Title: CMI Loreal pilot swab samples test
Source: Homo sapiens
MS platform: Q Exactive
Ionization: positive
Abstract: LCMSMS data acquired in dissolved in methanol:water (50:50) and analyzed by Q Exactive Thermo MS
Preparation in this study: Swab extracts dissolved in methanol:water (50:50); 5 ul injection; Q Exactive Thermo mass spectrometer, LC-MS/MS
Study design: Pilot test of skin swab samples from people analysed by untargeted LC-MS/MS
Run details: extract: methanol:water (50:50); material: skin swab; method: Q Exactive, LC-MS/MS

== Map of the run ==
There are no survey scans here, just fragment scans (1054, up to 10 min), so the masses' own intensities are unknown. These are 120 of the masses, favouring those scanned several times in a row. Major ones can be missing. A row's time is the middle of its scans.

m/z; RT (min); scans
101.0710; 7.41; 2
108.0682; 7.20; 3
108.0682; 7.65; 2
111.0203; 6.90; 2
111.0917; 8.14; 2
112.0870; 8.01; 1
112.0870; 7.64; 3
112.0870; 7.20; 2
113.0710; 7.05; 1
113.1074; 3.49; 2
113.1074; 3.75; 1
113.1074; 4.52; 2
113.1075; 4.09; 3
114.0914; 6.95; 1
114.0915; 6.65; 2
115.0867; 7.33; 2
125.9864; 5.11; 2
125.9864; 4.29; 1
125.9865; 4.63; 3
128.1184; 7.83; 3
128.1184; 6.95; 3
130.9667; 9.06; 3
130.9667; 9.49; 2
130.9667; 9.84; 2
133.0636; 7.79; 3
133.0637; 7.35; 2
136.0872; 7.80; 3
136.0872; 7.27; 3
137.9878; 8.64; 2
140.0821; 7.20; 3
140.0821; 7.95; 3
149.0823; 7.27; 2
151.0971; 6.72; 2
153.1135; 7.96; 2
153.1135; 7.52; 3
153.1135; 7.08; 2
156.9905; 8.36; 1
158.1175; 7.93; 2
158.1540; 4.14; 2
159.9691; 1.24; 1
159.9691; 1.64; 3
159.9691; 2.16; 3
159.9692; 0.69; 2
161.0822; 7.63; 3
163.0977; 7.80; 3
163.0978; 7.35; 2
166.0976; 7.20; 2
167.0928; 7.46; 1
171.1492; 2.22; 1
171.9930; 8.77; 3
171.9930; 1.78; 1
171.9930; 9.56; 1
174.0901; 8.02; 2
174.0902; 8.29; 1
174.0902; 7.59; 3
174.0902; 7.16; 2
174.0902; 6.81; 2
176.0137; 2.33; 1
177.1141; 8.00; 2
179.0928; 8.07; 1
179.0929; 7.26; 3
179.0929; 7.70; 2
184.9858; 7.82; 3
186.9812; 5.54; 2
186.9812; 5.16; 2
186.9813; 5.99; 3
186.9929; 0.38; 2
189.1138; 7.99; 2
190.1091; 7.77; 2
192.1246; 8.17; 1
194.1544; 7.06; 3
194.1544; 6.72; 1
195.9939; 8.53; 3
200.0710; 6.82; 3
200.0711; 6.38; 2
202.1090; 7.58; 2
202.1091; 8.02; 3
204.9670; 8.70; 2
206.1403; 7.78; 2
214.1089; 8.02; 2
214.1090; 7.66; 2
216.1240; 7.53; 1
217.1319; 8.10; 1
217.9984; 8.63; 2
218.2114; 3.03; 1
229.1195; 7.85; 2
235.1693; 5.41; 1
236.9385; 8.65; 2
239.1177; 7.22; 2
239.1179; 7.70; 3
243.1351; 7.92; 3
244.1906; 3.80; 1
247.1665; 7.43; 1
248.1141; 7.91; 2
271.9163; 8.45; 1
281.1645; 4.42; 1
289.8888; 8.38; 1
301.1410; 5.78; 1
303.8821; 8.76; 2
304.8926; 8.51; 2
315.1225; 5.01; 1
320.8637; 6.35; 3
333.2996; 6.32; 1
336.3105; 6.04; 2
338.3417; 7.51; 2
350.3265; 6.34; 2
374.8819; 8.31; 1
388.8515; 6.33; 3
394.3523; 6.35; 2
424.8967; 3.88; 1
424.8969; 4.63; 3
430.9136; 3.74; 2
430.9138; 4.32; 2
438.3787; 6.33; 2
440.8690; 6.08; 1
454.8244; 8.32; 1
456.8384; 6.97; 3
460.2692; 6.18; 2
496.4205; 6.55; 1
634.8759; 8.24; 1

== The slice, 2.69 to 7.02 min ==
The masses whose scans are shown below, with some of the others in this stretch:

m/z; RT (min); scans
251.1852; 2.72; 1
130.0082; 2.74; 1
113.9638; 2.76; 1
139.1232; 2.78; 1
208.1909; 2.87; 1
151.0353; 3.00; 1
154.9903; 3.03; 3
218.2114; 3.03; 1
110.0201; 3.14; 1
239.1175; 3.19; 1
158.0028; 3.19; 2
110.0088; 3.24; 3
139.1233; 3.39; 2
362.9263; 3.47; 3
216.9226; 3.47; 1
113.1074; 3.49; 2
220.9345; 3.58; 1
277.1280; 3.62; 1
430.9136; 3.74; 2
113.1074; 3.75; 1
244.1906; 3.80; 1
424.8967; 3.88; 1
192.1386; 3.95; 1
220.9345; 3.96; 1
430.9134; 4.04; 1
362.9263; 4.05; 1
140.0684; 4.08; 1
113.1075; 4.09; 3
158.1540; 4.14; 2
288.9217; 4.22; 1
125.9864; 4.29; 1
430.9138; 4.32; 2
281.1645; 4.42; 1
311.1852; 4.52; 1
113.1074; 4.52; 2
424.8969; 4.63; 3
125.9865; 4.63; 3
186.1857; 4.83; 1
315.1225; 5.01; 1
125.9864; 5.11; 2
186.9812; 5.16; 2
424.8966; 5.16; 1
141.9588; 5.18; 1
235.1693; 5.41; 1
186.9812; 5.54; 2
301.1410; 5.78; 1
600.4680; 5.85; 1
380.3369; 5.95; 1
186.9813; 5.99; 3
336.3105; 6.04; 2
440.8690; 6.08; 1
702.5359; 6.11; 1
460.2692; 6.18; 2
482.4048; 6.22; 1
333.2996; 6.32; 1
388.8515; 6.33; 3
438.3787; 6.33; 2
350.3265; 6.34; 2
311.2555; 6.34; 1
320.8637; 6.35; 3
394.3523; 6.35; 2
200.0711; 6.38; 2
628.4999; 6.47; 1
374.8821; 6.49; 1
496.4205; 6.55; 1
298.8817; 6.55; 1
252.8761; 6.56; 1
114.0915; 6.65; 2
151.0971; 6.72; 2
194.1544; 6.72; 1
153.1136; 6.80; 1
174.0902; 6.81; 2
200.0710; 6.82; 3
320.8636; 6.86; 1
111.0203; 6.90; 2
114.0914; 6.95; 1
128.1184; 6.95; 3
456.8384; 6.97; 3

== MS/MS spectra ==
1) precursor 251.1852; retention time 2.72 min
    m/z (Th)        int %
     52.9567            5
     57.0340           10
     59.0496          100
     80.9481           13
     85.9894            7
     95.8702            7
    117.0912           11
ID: Tentatively Tetrapropylene glycol, CC(O)COC(C)COC(C)COC(C)CO (C12H26O5, [M+H]+). (p = 0.51). Likely class: Organooxygen compounds.
Structure candidates for C12H26O5 [M+H]+, most likely first:
- 51% Tetrapropylene glycol, CC(O)COC(C)COC(C)COC(C)CO
- 6% CC(O)COC(C)COCC(C)OCC(C)O
- 5% 1-[2-[2-(2-hydroxypropoxy)propoxy]propoxy]propan-2-ol, CC(O)COCC(C)OCC(C)OCC(C)O
- 5% CC(O)COCC(C)OC(C)COCC(C)O
- 5% 3-[3-[3-(3-hydroxypropoxy)propoxy]propoxy]propan-1-ol, OCCCOCCCOCCCOCCCO
- 28% none of these
Fragment ions:
- 117.0912 C6H13O2+ (loss of C6H14O3)
- 59.0496 C3H7O+ (loss of C9H20O4)
- 57.0340 C3H5O+

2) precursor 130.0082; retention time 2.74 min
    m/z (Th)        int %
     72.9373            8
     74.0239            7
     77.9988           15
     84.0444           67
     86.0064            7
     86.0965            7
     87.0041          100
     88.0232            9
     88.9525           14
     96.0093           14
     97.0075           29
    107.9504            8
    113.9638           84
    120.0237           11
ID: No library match. No formula scored well.

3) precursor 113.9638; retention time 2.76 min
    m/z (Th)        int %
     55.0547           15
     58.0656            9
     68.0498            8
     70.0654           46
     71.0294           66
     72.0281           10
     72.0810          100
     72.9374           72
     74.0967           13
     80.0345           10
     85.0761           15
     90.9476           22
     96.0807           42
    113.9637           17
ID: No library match. No formula scored well.

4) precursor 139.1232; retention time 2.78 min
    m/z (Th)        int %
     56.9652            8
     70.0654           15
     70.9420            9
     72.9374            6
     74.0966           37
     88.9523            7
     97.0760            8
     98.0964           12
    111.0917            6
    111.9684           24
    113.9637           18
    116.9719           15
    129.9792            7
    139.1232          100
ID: Tentative composition C8H15N2+. The call may need more than this one scan.

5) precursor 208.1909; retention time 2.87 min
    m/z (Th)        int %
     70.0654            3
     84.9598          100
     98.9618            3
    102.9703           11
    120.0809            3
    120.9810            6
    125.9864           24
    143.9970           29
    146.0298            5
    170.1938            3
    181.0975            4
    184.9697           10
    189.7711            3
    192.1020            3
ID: Tentative composition C10H26NO3+. The call may need more than this one scan. Some main peaks are unassigned, so the spectrum may be mixed.

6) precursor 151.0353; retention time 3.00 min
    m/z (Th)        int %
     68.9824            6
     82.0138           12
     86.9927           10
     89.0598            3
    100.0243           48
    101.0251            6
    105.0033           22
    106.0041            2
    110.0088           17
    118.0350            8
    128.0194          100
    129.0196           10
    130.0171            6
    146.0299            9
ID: Reads as magnesium adduct ion (MgC5H7N2O2+). (p = 0.79)

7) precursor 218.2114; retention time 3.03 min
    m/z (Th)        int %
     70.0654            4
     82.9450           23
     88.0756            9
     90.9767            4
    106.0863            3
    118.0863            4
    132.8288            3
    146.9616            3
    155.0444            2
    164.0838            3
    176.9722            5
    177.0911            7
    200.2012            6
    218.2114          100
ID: The ion is C12H28NO2+.

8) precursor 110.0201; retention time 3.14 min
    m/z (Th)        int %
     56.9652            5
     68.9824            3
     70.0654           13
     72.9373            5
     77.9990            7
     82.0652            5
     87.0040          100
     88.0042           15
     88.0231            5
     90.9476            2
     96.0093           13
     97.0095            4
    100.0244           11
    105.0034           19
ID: Reads as inorganic or metal-containing ion. (p = 0.91)

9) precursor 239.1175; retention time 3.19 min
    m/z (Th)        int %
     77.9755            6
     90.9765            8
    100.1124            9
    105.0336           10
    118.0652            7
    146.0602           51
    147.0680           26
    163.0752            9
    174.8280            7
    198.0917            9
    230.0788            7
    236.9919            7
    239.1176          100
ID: Ion C15H15N2O+, likely [M+H]+ of C15H14N2O; structure open. (p = 0.72).
Fragment ions:
- 239.1176 C15H15N2O+ precursor
- 198.0917 C13H12NO+ (loss of C2H3N)
- 147.0680 C9H9NO+•
- 146.0602 C9H8NO+ (loss of C6H7N)
- 118.0652 C8H8N+ (loss of C7H7NO)
- 105.0336 C7H5O+ (loss of C8H10N2)

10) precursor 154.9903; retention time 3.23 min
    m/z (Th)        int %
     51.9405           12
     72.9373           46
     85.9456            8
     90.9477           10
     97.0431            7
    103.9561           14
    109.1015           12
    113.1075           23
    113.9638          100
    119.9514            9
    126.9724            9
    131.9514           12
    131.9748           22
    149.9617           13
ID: Reads as inorganic or metal-containing ion. (p = 0.80)

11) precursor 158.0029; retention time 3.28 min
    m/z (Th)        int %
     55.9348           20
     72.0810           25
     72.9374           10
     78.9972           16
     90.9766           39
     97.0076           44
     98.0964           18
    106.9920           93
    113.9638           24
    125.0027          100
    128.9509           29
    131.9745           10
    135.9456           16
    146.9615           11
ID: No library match. No formula scored well.

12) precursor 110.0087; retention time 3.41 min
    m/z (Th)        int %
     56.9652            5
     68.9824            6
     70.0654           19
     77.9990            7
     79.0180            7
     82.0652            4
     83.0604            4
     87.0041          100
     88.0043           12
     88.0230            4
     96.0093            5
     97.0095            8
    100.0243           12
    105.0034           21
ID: Reads as magnesium adduct ion (MgC3H4NO2+). (p = 0.94)

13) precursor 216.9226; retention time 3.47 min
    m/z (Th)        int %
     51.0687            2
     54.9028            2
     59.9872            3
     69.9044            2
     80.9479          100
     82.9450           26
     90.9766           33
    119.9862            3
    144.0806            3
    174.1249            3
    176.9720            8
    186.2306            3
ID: Reads as salt cluster ion (C2O2ClF3Na3+). (p = 0.97)

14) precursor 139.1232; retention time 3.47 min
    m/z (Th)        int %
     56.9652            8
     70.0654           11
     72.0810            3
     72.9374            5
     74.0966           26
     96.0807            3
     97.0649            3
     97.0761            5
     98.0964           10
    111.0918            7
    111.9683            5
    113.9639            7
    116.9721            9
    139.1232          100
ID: Tentative composition C8H15N2+. The call may need more than this one scan. (p = 0.73).
Fragment ions:
- 139.1232 C8H15N2+ precursor
- 111.0918 C6H11N2+ (loss of C2H4)
- 98.0964 C6H12N+ (loss of C2H3N)
- 97.0761 C5H9N2+ (loss of C3H6)
- 96.0807 C6H10N+ (loss of C2H5N)
- 74.0966 C4H12N+ (loss of C4H3N)
- 72.0810 C4H10N+ (loss of C4H5N)
- 70.0654 C4H8N+ (loss of C4H7N)

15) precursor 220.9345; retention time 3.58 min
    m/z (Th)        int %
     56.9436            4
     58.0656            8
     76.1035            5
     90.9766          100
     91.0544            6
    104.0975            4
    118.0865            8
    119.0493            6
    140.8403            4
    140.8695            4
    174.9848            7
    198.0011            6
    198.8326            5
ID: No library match. No formula scored well.

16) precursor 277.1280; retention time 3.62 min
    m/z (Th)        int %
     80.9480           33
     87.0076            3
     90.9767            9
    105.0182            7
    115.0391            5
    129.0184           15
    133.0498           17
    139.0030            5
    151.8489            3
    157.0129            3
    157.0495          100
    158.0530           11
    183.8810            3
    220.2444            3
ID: Likely Triethyl citrate, CCOC(=O)CC(O)(CC(=O)OCC)C(=O)OCC (C12H20O7, [M+H]+). (p = 0.83). Likely class: Carboxylic acids and derivatives.
Structure candidates for C12H20O7 [M+H]+, most likely first:
- 83% Triethyl citrate, CCOC(=O)CC(O)(CC(=O)OCC)C(=O)OCC
- 17% none of these
Fragment ions:
- 157.0495 C7H9O4+ (loss of C5H12O3)
- 133.0498 C5H9O4+ (loss of C7H12O3)
- 129.0184 C5H5O4+ (loss of C7H16O3)
- 115.0391 C5H7O3+ (loss of C7H14O4)
- 105.0182 C3H5O4+ (loss of C9H16O3)

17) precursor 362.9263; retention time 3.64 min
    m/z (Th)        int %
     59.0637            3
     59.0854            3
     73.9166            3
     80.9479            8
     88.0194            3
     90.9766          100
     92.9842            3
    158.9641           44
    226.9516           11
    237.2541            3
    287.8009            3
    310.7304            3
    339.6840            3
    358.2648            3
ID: Reads as salt cluster ion. (p = 0.80)

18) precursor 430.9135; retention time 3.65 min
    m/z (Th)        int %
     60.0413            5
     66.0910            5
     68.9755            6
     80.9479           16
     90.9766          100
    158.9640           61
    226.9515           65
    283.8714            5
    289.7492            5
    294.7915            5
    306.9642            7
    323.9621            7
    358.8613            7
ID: Reads as salt cluster ion. (p = 0.84)

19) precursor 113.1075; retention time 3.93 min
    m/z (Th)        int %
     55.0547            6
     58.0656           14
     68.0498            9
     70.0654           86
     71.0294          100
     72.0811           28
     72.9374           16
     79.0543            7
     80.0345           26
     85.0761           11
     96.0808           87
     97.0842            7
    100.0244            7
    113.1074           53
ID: Ion C6H13N2+, likely [M+H]+ of C6H12N2; structure open. (p = 0.90).
Fragment ions:
- 113.1074 C6H13N2+ precursor
- 96.0808 C6H10N+ (loss of NH3)
- 85.0761 C4H9N2+ (loss of C2H4)
- 72.0811 C4H10N+ (loss of C2H3N)
- 70.0654 C4H8N+ (loss of C2H5N)
- 68.0498 C4H6N+ (loss of C2H7N)
- 58.0656 C3H8N+ (loss of C3H5N)
- 55.0547 C4H7+ (loss of C2H6N2)

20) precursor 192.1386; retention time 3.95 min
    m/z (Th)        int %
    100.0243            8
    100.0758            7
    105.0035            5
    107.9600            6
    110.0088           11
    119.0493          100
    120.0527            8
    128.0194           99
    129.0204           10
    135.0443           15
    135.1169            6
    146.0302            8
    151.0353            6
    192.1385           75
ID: The ion is C12H18NO+.

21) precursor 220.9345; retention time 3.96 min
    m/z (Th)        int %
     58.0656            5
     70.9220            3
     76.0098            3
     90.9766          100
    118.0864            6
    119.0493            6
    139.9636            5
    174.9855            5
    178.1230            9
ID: Reads as inorganic or metal-containing ion. A better scan would help confirm this. (p = 0.78)

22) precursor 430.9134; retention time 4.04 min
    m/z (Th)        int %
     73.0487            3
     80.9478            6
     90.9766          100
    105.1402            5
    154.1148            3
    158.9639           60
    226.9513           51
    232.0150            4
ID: Reads as salt cluster ion. (p = 0.84)

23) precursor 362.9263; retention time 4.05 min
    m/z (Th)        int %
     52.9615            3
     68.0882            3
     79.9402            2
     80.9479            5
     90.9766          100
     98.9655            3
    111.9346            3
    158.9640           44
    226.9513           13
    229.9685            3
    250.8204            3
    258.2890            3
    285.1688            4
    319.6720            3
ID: Reads as salt cluster ion. (p = 0.94)

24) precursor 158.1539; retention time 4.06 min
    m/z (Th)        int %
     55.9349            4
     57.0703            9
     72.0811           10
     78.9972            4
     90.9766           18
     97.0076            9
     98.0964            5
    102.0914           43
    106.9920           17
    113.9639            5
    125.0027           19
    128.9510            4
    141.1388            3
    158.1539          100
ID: The ion is C9H20NO+.

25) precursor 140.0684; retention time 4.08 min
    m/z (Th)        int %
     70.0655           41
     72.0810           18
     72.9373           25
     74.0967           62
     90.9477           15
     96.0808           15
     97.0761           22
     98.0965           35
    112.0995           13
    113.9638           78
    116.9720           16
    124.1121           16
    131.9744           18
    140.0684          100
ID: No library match. No formula scored well. By mass alone: 72.0810 C4H10N+, 70.0655 C4H8N+.

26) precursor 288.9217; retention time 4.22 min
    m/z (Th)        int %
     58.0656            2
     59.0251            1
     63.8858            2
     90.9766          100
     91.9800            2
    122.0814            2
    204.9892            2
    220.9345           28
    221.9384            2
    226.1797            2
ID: Reads as inorganic or metal-containing ion. (p = 0.80)

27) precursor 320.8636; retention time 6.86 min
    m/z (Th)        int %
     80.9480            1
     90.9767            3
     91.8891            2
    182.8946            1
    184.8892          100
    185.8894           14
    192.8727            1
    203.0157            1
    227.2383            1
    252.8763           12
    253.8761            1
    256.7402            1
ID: Reads as inorganic or metal-containing ion. (p = 0.80)

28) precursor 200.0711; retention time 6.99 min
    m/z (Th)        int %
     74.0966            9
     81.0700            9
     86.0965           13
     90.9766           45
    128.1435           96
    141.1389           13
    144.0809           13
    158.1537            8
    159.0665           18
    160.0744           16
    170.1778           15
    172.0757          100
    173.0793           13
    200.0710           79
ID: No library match. No formula scored well. Neutral losses: CO to 172.0757. By mass alone: 159.0665 C8H7N4+, 144.0809 C10H10N+.

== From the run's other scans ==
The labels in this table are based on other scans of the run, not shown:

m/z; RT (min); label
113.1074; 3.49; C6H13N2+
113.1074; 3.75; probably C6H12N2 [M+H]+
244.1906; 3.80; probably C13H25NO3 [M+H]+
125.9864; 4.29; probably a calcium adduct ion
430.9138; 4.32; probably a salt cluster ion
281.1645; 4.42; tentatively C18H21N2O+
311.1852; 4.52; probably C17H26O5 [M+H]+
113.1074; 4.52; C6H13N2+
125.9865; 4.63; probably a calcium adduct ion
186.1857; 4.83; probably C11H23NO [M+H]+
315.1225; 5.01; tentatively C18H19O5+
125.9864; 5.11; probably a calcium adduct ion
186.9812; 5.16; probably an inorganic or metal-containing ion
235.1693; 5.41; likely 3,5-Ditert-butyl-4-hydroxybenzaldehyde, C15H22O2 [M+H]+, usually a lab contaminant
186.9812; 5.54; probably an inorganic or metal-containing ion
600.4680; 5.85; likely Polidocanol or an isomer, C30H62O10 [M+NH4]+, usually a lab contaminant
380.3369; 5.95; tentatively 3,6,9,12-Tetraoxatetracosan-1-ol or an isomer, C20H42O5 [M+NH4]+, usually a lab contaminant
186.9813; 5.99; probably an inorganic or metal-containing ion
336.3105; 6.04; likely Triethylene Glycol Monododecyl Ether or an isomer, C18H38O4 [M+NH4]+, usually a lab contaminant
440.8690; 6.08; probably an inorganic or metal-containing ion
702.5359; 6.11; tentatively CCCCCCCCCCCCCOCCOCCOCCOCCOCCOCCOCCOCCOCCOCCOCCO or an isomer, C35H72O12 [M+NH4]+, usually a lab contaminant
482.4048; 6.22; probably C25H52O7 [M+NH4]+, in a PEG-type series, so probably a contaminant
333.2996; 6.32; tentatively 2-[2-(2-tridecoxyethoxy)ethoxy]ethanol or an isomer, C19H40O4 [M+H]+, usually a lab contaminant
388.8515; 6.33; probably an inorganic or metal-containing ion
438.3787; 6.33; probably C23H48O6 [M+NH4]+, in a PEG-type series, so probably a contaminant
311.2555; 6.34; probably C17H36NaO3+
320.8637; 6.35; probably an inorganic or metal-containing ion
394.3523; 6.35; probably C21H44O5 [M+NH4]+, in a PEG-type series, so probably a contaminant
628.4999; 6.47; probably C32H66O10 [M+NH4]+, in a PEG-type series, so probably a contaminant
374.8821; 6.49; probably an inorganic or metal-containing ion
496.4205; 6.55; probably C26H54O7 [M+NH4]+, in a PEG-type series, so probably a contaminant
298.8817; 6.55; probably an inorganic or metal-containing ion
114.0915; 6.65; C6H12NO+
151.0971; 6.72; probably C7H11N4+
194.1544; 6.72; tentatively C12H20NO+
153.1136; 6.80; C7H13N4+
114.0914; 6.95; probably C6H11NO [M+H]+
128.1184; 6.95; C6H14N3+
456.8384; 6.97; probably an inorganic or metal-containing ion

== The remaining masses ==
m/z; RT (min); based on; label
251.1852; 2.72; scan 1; tentatively Tetrapropylene glycol, C12H26O5 [M+H]+, usually a lab contaminant
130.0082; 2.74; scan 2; not assigned
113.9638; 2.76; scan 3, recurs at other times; not assigned (perhaps background, or a peak's tail)
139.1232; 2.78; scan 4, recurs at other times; tentatively C8H15N2+ (perhaps background, or a peak's tail)
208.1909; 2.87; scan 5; tentatively C10H26NO3+ (the spectrum may be mixed)
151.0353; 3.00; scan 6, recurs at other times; probably a magnesium adduct ion (perhaps background, or a peak's tail)
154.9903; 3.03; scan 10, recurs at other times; probably an inorganic or metal-containing ion (perhaps background, or a peak's tail)
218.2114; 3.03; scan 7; probably C12H28NO2+
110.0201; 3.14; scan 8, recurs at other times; probably an inorganic or metal-containing ion (perhaps background, or a peak's tail)
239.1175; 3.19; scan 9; probably C15H14N2O [M+H]+
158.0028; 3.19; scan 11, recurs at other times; not assigned (perhaps background, or a peak's tail)
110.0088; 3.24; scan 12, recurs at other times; probably a magnesium adduct ion (perhaps background, or a peak's tail)
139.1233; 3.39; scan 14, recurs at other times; tentatively C8H15N2+ (perhaps background, or a peak's tail)
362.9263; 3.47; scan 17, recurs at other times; probably a salt cluster ion (perhaps background, or a peak's tail)
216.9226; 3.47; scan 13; probably a salt cluster ion
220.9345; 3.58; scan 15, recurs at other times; not assigned (perhaps background, or a peak's tail)
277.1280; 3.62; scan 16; likely Triethyl citrate, C12H20O7 [M+H]+, usually a lab contaminant
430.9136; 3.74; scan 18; probably a salt cluster ion
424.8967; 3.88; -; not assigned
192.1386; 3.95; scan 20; probably C12H18NO+
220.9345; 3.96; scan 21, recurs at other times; probably an inorganic or metal-containing ion (perhaps background, or a peak's tail)
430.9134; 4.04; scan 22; probably a salt cluster ion
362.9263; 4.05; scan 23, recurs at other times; probably a salt cluster ion (perhaps background, or a peak's tail)
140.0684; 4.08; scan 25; not assigned
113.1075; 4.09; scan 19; probably C6H12N2 [M+H]+
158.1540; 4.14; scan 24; probably C9H20NO+
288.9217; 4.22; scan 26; probably an inorganic or metal-containing ion
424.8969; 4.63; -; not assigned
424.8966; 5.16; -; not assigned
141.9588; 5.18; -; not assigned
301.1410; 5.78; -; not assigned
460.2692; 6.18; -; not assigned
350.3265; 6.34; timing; probably [M+NH4]+ of the molecule that gives 333.2996 (tentatively 2-[2-(2-tridecoxyethoxy)ethoxy]ethanol or an isomer), usually a lab contaminant
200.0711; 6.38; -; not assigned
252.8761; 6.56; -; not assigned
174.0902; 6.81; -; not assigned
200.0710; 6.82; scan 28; not assigned
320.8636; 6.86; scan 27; probably an inorganic or metal-containing ion
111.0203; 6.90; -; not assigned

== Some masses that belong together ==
- At 6.32 min, 2 masses probably come from one molecule, tentatively 2-[2-(2-tridecoxyethoxy)ethoxy]ethanol or an isomer (C19H40O4), usually a lab contaminant: 333.2996 [M+H]+ and 350.3265 [M+NH4]+.